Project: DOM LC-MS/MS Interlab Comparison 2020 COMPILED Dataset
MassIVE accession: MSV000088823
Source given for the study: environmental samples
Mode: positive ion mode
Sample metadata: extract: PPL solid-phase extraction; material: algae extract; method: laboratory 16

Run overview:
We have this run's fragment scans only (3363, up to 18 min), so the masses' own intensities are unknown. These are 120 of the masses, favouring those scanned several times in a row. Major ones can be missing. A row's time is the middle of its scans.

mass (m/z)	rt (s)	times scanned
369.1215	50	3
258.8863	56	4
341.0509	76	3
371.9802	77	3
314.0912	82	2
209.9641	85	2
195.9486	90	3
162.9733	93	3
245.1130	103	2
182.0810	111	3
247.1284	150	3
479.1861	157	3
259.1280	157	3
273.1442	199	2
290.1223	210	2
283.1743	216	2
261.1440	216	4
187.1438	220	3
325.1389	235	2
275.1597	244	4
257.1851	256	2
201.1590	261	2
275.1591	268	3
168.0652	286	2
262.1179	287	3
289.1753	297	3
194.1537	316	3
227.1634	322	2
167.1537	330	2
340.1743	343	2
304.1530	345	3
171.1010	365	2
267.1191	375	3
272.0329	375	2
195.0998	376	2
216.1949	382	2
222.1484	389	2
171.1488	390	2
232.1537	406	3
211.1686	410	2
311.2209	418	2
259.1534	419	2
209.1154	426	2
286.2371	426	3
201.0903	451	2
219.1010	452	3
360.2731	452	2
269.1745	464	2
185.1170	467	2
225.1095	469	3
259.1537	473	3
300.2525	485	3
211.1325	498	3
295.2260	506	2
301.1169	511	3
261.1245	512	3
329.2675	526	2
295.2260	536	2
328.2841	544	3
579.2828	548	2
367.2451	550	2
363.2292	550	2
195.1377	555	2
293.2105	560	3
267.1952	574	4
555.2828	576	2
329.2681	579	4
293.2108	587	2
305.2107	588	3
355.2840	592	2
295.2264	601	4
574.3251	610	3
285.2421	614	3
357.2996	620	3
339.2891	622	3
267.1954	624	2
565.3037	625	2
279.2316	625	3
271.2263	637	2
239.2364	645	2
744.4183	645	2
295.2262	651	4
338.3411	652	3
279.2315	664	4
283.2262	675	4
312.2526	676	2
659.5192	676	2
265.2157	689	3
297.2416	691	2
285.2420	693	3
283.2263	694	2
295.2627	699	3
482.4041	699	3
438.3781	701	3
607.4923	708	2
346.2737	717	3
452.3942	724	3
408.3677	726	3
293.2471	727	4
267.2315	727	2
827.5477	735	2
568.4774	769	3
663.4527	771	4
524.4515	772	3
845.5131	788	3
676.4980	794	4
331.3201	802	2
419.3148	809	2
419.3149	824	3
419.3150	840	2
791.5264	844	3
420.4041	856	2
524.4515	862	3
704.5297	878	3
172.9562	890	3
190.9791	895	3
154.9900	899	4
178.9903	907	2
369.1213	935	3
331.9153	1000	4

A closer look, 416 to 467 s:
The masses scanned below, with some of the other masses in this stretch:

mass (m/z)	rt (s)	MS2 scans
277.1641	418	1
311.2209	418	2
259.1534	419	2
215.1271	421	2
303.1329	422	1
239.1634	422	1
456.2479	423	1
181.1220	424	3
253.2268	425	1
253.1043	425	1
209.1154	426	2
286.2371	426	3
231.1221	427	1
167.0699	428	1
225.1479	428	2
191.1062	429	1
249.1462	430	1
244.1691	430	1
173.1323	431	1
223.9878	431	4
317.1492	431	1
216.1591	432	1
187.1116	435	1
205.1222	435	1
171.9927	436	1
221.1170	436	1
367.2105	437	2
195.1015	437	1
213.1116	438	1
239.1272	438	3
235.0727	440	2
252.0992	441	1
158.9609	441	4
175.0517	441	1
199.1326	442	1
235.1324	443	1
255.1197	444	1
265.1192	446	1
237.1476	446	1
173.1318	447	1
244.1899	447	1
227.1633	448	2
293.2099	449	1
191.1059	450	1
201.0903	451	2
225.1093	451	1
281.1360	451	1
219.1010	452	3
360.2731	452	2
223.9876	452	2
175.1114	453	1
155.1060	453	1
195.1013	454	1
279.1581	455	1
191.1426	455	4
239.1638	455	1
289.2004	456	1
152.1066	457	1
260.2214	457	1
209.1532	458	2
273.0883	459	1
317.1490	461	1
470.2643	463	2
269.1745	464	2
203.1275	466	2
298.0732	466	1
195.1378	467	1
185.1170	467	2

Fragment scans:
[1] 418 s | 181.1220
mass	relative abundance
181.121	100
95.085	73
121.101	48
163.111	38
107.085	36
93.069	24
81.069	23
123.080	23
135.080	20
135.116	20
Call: [M+H]+ of C11H16O2, probably Dihydroactinidiolide, CC1(C)CCCC2(C)OC(=O)C=C12. Likely class: Benzofurans.
Peaks:
  81.069 C6H9+
  93.069 C7H9+ (C4H8O2 lost)
  95.085 C7H11+ (C4H6O2 lost)
  107.085 C8H11+ (C3H6O2 lost)
  121.101 C9H13+ (C2H4O2 lost)
  123.080 C8H11O+ (C3H6O lost)
  135.080 C9H11O+ (C2H6O lost)
  135.116 C10H15+ (CH2O2 lost)
  163.111 C11H15O+ (H2O lost)
  181.121 precursor
Structure candidates for C11H16O2 [M+H]+, most likely first:
  Dihydroactinidiolide, CC1(C)CCCC2(C)OC(=O)C=C12 78%
  other 22%

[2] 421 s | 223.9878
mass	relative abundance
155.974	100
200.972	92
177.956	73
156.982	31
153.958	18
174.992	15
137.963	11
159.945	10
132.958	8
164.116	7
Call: Reads as inorganic or metal-containing ion.

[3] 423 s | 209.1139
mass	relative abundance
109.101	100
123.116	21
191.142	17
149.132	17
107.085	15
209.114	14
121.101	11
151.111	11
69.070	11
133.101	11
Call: Ion formula probably C10H18NaO3+. This scan alone may not settle the call.
Peaks:
  69.070 C5H9+
  107.085 C8H11+
  109.101 C8H13+
  121.101 C9H13+
  123.116 C9H15+ (CH3NaO3 lost)
  133.101 C10H13+
  151.111 C10H15O+
  209.114 precursor

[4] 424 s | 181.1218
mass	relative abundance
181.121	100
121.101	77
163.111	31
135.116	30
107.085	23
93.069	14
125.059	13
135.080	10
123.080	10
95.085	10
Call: [M+H]+ of C11H16O2, probably Dihydroactinidiolide, CC1(C)CCCC2(C)OC(=O)C=C12. Likely class: Benzofurans.
Peaks:
  93.069 C7H9+ (C4H8O2 lost)
  95.085 C7H11+ (C4H6O2 lost)
  107.085 C8H11+ (C3H6O2 lost)
  121.101 C9H13+ (C2H4O2 lost)
  123.080 C8H11O+ (C3H6O lost)
  125.059 C7H9O2+ (C4H8 lost)
  135.080 C9H11O+ (C2H6O lost)
  135.116 C10H15+ (CH2O2 lost)
  163.111 C11H15O+ (H2O lost)
  181.121 precursor
Structure candidates for C11H16O2 [M+H]+, most likely first:
  Dihydroactinidiolide, CC1(C)CCCC2(C)OC(=O)C=C12 80%
  other 20%

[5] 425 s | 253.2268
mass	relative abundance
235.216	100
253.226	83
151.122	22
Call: C15H29N2O+; most likely C15H28N2O as [M+H]+. No structure assigned.
Peaks:
  151.122 C9H15N2+
  235.216 C15H27N2+ (H2O lost)
  253.226 precursor

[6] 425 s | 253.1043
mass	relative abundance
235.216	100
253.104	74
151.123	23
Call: Ion formula probably C11H18NaO5+. This scan alone may not settle the call.

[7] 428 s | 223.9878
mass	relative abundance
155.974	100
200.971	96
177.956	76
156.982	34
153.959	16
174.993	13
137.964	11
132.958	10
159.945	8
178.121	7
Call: Reads as inorganic or metal-containing ion.

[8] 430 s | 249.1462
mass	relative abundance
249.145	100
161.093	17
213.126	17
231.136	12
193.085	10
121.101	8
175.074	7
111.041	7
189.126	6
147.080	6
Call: Mass differences fit H2O to 231.136. Fragments with one fitting formula: 121.101 C9H13+. Formula: undetermined. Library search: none.

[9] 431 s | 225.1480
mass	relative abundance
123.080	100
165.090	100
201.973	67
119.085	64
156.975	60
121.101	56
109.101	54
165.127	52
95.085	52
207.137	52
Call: C13H21O3+; most likely C13H20O3 as [M+H]+. No structure assigned.
Peaks:
  95.085 C7H11+
  109.101 C8H13+
  119.085 C9H11+
  121.101 C9H13+
  123.080 C8H11O+
  165.090 C10H13O2+ (C3H8O lost)
  165.127 C11H17O+ (C2H4O2 lost)
  207.137 C13H19O2+ (H2O lost)

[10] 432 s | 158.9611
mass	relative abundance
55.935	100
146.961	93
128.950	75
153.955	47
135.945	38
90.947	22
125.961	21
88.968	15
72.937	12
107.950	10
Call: Reads as inorganic or metal-containing ion.

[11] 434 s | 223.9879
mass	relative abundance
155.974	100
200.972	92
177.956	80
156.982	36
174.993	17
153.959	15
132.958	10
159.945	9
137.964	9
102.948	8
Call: Reads as inorganic or metal-containing ion.

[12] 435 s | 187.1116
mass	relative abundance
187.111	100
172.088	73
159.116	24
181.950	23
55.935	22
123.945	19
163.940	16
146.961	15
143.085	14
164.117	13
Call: Ion formula probably C13H15O+.

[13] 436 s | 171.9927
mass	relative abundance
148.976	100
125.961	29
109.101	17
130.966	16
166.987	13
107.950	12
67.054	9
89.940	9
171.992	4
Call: Reads as inorganic or metal-containing ion.

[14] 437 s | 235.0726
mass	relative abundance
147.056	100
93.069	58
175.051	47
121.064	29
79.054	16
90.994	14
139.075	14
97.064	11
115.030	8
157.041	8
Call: Ion formula probably C10H16ClO4+.
Peaks:
  79.054 C6H7+
  90.994 C3H4ClO+
  93.069 C7H9+
  97.064 C6H9O+
  115.030 C6H8Cl+
  121.064 C8H9O+
  139.075 C8H11O2+ (C2H5ClO2 lost)
  147.056 C7H12ClO+ (C3H4O3 lost)
  157.041 C8H10ClO+ (C2H6O3 lost)
  175.051 C8H12ClO2+ (C2H4O2 lost)

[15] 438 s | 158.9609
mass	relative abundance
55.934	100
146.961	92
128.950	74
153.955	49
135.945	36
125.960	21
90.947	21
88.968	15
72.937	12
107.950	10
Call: Reads as inorganic or metal-containing ion.

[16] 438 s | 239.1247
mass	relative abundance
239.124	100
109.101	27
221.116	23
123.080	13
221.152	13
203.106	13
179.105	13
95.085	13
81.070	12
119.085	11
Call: C11H20NaO4+; most likely C11H20O4 as [M+Na]+. No structure assigned. This scan alone may not settle the call.
Peaks:
  81.070 C6H9+
  95.085 C7H11+
  109.101 C8H13+
  119.085 C9H11+
  123.080 C8H11O+
  179.105 C11H15O2+
  239.124 precursor

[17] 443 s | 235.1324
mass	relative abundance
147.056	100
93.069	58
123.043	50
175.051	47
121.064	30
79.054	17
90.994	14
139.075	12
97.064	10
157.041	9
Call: The ion is C14H19O3+.
Peaks:
  79.054 C6H7+
  93.069 C7H9+
  97.064 C6H9O+
  121.064 C8H9O+
  123.043 C7H7O2+
  139.075 C8H11O2+ (C6H8O lost)

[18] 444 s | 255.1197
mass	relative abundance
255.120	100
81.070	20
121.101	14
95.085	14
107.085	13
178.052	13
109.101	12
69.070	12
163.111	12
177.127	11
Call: The ion is C11H20NaO5+. Another ion of the same compound would help confirm this.
Peaks:
  69.070 C5H9+
  81.070 C6H9+
  95.085 C7H11+
  107.085 C8H11+
  109.101 C8H13+
  121.101 C9H13+
  163.111 C11H15O+
  255.120 precursor

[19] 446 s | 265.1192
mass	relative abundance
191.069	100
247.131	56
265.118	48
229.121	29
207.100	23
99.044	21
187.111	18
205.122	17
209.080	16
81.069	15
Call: Ion formula probably C13H22KO3+. Another ion of the same compound would help confirm this.

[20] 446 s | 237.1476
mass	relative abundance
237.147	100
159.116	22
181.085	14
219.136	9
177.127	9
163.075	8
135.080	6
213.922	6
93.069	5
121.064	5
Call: C14H21O3+; most likely C14H20O3 as [M+H]+. No structure assigned.
Peaks:
  93.069 C7H9+
  121.064 C8H9O+
  135.080 C9H11O+
  159.116 C12H15+ (C2H6O3 lost)
  163.075 C10H11O2+ (C4H10O lost)
  177.127 C12H17O+ (C2H4O2 lost)
  181.085 C10H13O3+ (C4H8 lost)
  237.147 precursor

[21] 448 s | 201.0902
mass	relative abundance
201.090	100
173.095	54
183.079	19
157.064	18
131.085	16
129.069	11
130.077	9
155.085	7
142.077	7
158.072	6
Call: The ion is C13H13O2+.
Peaks:
  129.069 C10H9+ (C3H4O2 lost)
  130.077 C10H10+•
  131.085 C10H11+ (C3H2O2 lost)
  142.077 C11H10+•
  155.085 C12H11+ (CH2O2 lost)
  157.064 C11H9O+ (C2H4O lost)
  158.072 C11H10O+•
  173.095 C12H13O+ (CO lost)
  183.079 C13H11O+ (H2O lost)
  201.090 precursor

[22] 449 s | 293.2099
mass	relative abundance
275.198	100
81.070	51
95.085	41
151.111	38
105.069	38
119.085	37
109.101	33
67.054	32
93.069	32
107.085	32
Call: The ion is C18H29O3+. Likely class: Fatty Acyls.
Peaks:
  67.054 C5H7+
  81.070 C6H9+
  93.069 C7H9+
  95.085 C7H11+
  105.069 C8H9+
  107.085 C8H11+
  109.101 C8H13+
  119.085 C9H11+
  151.111 C10H15O+

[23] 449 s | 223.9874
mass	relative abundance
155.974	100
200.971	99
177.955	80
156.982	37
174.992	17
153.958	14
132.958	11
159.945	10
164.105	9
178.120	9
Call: Reads as inorganic or metal-containing ion.

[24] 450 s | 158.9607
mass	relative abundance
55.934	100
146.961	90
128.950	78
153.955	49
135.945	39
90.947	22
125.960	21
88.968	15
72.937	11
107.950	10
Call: Reads as inorganic or metal-containing ion.

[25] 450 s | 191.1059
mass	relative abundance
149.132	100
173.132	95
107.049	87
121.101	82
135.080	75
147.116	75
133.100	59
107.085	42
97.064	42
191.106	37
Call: The ion is C12H15O2+.
Peaks:
  97.064 C6H9O+ (C6H6O lost)
  107.049 C7H7O+ (C5H8O lost)
  107.085 C8H11+ (C4H4O2 lost)
  121.101 C9H13+ (C3H2O2 lost)
  133.100 C10H13+ (C2H2O2 lost)
  135.080 C9H11O+ (C3H4O lost)
  147.116 C11H15+ (CO2 lost)
  191.106 precursor

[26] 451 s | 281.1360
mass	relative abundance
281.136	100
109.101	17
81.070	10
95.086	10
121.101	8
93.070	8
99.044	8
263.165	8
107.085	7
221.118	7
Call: The ion is C13H22NaO5+. Another ion of the same compound would help confirm this.
Peaks:
  81.070 C6H9+
  93.070 C7H9+
  95.086 C7H11+
  99.044 C5H7O2+
  107.085 C8H11+
  109.101 C8H13+
  121.101 C9H13+
  281.136 precursor

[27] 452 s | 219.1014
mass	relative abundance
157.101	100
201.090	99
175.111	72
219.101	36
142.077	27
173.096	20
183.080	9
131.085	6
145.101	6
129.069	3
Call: C13H15O3+; most likely C13H14O3 as [M+H]+. No structure assigned.
Peaks:
  131.085 C10H11+ (C3H4O3 lost)
  142.077 C11H10+•
  145.101 C11H13+ (C2H2O3 lost)
  157.101 C12H13+ (CH2O3 lost)
  173.096 C12H13O+ (CH2O2 lost)
  175.111 C12H15O+ (CO2 lost)
  183.080 C13H11O+ (2 H2O lost)
  201.090 C13H13O2+ (H2O lost)
  219.101 precursor

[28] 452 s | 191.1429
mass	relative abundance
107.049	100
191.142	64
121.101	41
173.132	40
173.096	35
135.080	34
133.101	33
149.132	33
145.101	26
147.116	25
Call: The ion is C13H19O+.
Peaks:
  107.049 C7H7O+ (C6H12 lost)
  121.101 C9H13+ (C4H6O lost)
  133.101 C10H13+ (C3H6O lost)
  135.080 C9H11O+ (C4H8 lost)
  145.101 C11H13+ (C2H6O lost)
  147.116 C11H15+ (C2H4O lost)
  149.132 C11H17+ (C2H2O lost)
  173.132 C13H17+ (H2O lost)
  191.142 precursor

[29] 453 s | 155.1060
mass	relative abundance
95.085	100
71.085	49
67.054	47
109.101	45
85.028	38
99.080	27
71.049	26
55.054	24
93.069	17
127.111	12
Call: The ion is C9H15O2+.
Peaks:
  55.054 C4H7+
  67.054 C5H7+ (C4H8O2 lost)
  71.049 C4H7O+ (C5H8O lost)
  71.085 C5H11+ (C4H4O2 lost)
  85.028 C4H5O2+ (C5H10 lost)
  93.069 C7H9+ (C2H6O2 lost)
  95.085 C7H11+ (C2H4O2 lost)
  99.080 C6H11O+ (C3H4O lost)
  109.101 C8H13+ (CH2O2 lost)
  127.111 C8H15O+ (CO lost)

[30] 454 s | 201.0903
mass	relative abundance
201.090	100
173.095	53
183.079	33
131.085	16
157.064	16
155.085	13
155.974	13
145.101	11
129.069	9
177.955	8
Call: Comes out with scan 27, and the two masses fit one molecule, C13H14O3, as [M+H]+ there and [M+H-H2O]+ here. That would make the ion C13H13O2+.
Peaks:
  129.069 C10H9+ (C3H4O2 lost)
  131.085 C10H11+ (C3H2O2 lost)
  145.101 C11H13+ (C2O2 lost)
  155.085 C12H11+ (CH2O2 lost)
  157.064 C11H9O+ (C2H4O lost)
  173.095 C12H13O+ (CO lost)
  183.079 C13H11O+ (H2O lost)
  201.090 precursor

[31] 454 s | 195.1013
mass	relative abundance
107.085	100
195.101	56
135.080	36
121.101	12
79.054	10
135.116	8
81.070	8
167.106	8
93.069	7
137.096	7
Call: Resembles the [M+H]+ spectrum of 1-Oxo-ibuprofen (CC(C)C(=O)c1ccc(C(C)C(=O)O)cc1, m/z 221.1172); the precursor differs by -C2H2. Ion C11H15O3+, neutral C11H14O3. Treat the relationship as a lead only.
Peaks:
  79.054 C6H7+
  81.070 C6H9+
  93.069 C7H9+
  107.085 C8H11+ (C3H4O3 lost)
  121.101 C9H13+ (C2H2O3 lost)
  135.080 C9H11O+ (C2H4O2 lost)
  137.096 C9H13O+ (C2H2O2 lost)
  195.101 precursor

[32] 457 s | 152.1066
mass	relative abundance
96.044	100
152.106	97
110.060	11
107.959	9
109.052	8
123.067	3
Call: The ion is C9H14NO+.
Peaks:
  96.044 C5H6NO+ (C4H8 lost)
  110.060 C6H8NO+ (C3H6 lost)
  152.106 precursor

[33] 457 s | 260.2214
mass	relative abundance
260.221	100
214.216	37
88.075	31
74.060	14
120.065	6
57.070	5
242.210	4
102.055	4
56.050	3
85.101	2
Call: C14H30NO3+; most likely C14H29NO3 as [M+H]+. No structure assigned. Likely class: Carboxylic acids and derivatives.
Peaks:
  56.050 C3H6N+
  57.070 C4H9+
  74.060 C3H8NO+
  85.101 C6H13+
  88.075 C4H10NO+
  102.055 C4H8NO2+
  120.065 C4H10NO3+
  214.216 C13H28NO+ (CH2O2 lost)
  242.210 C14H28NO2+ (H2O lost)
  260.221 precursor
Structure candidates for C14H29NO3 [M+H]+, most likely first:
  CCCCCCCCCCN(CCO)CC(=O)O (in silico) 7%
  CCCCCCCCCCNC(C(=O)O)C(C)O 4%
  other 89%

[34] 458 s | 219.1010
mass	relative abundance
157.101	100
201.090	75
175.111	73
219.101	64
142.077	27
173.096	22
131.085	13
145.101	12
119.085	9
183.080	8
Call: The ion is C13H15O3+.
Peaks:
  119.085 C9H11+
  131.085 C10H11+ (C3H4O3 lost)
  142.077 C11H10+•
  145.101 C11H13+ (C2H2O3 lost)
  157.101 C12H13+ (CH2O3 lost)
  173.096 C12H13O+ (CH2O2 lost)
  175.111 C12H15O+ (CO2 lost)
  183.080 C13H11O+ (2 H2O lost)
  201.090 C13H13O2+ (H2O lost)
  219.101 precursor

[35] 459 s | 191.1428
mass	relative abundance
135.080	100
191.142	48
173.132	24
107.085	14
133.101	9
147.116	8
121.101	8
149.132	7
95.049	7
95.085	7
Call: The ion is C13H19O+.
Peaks:
  95.049 C6H7O+ (C7H12 lost)
  95.085 C7H11+ (C6H8O lost)
  107.085 C8H11+ (C5H8O lost)
  121.101 C9H13+ (C4H6O lost)
  133.101 C10H13+ (C3H6O lost)
  135.080 C9H11O+ (C4H8 lost)
  147.116 C11H15+ (C2H4O lost)
  149.132 C11H17+ (C2H2O lost)
  173.132 C13H17+ (H2O lost)
  191.142 precursor

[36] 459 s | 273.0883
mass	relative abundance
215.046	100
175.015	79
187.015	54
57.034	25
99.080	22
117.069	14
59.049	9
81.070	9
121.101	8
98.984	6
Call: Ranked ion formulas (unconfirmed): C12H18O5P+ 0.56; C13H18ClO4+ 0.10. If right, neutral C12H17O5P, [M+H]+. Assuming C12H18O5P+: peaks explained: 215.046 C9H12O4P+, 187.015 C7H8O4P+, 175.015 C6H8O4P+, 121.101 C9H13+, 117.069 C9H9+, 99.080 C6H11O+, 98.984 H4O4P+, 81.070 C6H9+, 59.049 C3H7O+, 57.034 C3H5O+. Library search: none.

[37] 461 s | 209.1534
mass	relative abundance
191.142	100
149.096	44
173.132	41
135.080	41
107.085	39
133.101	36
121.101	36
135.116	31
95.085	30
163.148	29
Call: The ion is C13H21O2+.
Peaks:
  95.085 C7H11+
  107.085 C8H11+
  121.101 C9H13+ (C4H8O2 lost)
  133.101 C10H13+ (C3H8O2 lost)
  135.080 C9H11O+ (C4H10O lost)
  135.116 C10H15+ (C3H6O2 lost)
  149.096 C10H13O+ (C3H8O lost)
  163.148 C12H19+ (CH2O2 lost)
  173.132 C13H17+ (2 H2O lost)
  191.142 C13H19O+ (H2O lost)

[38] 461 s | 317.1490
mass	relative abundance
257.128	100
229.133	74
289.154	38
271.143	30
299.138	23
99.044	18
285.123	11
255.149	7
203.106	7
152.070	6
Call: The ion is C17H21N2O4+. Likely class: Tetrapyrroles and derivatives.
Peaks:
  99.044 C5H7O2+
  152.070 C8H10NO2+
  203.106 C13H15O2+
  229.133 C14H17N2O+ (C3H4O3 lost)
  255.149 C16H19N2O+ (CH2O3 lost)
  257.128 C15H17N2O2+ (C2H4O2 lost)
  271.143 C16H19N2O2+ (CH2O2 lost)
  285.123 C16H17N2O3+ (CH4O lost)
  289.154 C16H21N2O3+ (CO lost)
  299.138 C17H19N2O3+ (H2O lost)

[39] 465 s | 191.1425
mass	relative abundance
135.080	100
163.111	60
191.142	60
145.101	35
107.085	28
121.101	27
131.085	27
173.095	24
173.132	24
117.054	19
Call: The ion is C13H19O+.
Peaks:
  107.085 C8H11+ (C5H8O lost)
  121.101 C9H13+ (C4H6O lost)
  131.085 C10H11+ (C3H8O lost)
  135.080 C9H11O+ (C4H8 lost)
  145.101 C11H13+ (C2H6O lost)
  163.111 C11H15O+ (C2H4 lost)
  173.132 C13H17+ (H2O lost)
  191.142 precursor

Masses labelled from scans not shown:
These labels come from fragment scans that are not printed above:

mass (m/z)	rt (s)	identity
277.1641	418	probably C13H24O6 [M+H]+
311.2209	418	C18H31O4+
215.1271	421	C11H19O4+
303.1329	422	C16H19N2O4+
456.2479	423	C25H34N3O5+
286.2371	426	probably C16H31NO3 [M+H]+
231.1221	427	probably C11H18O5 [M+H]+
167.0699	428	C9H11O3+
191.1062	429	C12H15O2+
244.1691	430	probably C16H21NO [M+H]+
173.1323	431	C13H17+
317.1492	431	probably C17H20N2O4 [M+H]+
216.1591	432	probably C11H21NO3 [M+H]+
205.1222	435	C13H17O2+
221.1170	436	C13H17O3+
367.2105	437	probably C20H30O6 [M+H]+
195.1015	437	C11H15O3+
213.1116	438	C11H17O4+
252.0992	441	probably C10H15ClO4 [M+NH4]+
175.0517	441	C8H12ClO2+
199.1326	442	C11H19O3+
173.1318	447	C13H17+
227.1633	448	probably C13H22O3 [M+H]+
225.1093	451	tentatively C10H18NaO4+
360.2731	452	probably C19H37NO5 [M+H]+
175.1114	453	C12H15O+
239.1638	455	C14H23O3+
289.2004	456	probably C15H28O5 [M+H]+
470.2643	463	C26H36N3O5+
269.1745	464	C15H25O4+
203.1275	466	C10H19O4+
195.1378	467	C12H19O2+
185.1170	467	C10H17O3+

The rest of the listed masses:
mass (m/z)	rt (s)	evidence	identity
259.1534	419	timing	probably [M+H-H2O]+ of the molecule that gives 277.1641 (C13H24O6)
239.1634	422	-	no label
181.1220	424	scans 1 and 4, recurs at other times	likely Dihydroactinidiolide, C11H16O2 [M+H]+ (perhaps background, or a peak's tail)
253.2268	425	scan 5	probably C15H28N2O [M+H]+
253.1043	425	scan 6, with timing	probably [M+Na]+ of the molecule that gives 231.1221 (C11H18O5)
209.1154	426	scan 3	tentatively C10H18NaO3+
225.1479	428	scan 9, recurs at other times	probably C13H20O3 [M+H]+ (perhaps background, or a peak's tail)
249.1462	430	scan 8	no label
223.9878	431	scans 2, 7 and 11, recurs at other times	probably an inorganic or metal-containing ion (perhaps background, or a peak's tail)
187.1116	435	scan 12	tentatively C13H15O+
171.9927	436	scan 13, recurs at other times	probably an inorganic or metal-containing ion (perhaps background, or a peak's tail)
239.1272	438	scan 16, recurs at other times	probably C11H20O4 [M+Na]+ (perhaps background, or a peak's tail)
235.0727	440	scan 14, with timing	probably [M+H]+ of the molecule that gives 252.0992 (C10H15ClO4)
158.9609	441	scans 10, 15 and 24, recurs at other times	probably an inorganic or metal-containing ion (perhaps background, or a peak's tail)
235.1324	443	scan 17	C14H19O3+
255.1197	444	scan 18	probably C11H20NaO5+
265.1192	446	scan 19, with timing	probably [M+K]+ of the molecule that gives 227.1633 (C13H22O3)
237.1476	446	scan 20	probably C14H20O3 [M+H]+
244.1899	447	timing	probably [M+NH4]+ of the molecule that gives 227.1633 (C13H22O3)
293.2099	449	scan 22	C18H29O3+
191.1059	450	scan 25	C12H15O2+
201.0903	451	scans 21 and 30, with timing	probably [M+H-H2O]+ of the molecule that gives 219.1010 (C13H14O3)
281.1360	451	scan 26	probably C13H22NaO5+
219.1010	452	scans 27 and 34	probably C13H14O3 [M+H]+
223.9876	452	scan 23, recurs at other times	probably an inorganic or metal-containing ion (perhaps background, or a peak's tail)
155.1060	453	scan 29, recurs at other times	C9H15O2+ (perhaps background, or a peak's tail)
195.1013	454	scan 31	probably C11H14O3 [M+H]+
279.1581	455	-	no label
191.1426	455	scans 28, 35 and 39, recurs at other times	C13H19O+ (perhaps background, or a peak's tail)
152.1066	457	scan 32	C9H14NO+
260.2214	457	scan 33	probably C14H29NO3 [M+H]+
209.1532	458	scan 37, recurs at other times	C13H21O2+ (perhaps background, or a peak's tail)
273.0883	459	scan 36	no label
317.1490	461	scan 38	C17H21N2O4+
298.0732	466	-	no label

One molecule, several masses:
- At 418 s, 2 masses probably come from one molecule, C13H24O6: 277.1641 [M+H]+ and 259.1534 [M+H-H2O]+.
- At 427 s, 2 masses probably come from one molecule, C11H18O5: 231.1221 [M+H]+ and 253.1043 [M+Na]+.
- At 441 s, 2 masses probably come from one molecule, C10H15ClO4: 252.0992 [M+NH4]+ and 235.0727 [M+H]+.
- At 448 s, 3 masses probably come from one molecule, C13H22O3: 227.1633 [M+H]+, 244.1899 [M+NH4]+ and 265.1192 [M+K]+.
- At 452 s, 2 masses probably come from one molecule, C13H14O3: 219.1010 [M+H]+ and 201.0903 [M+H-H2O]+.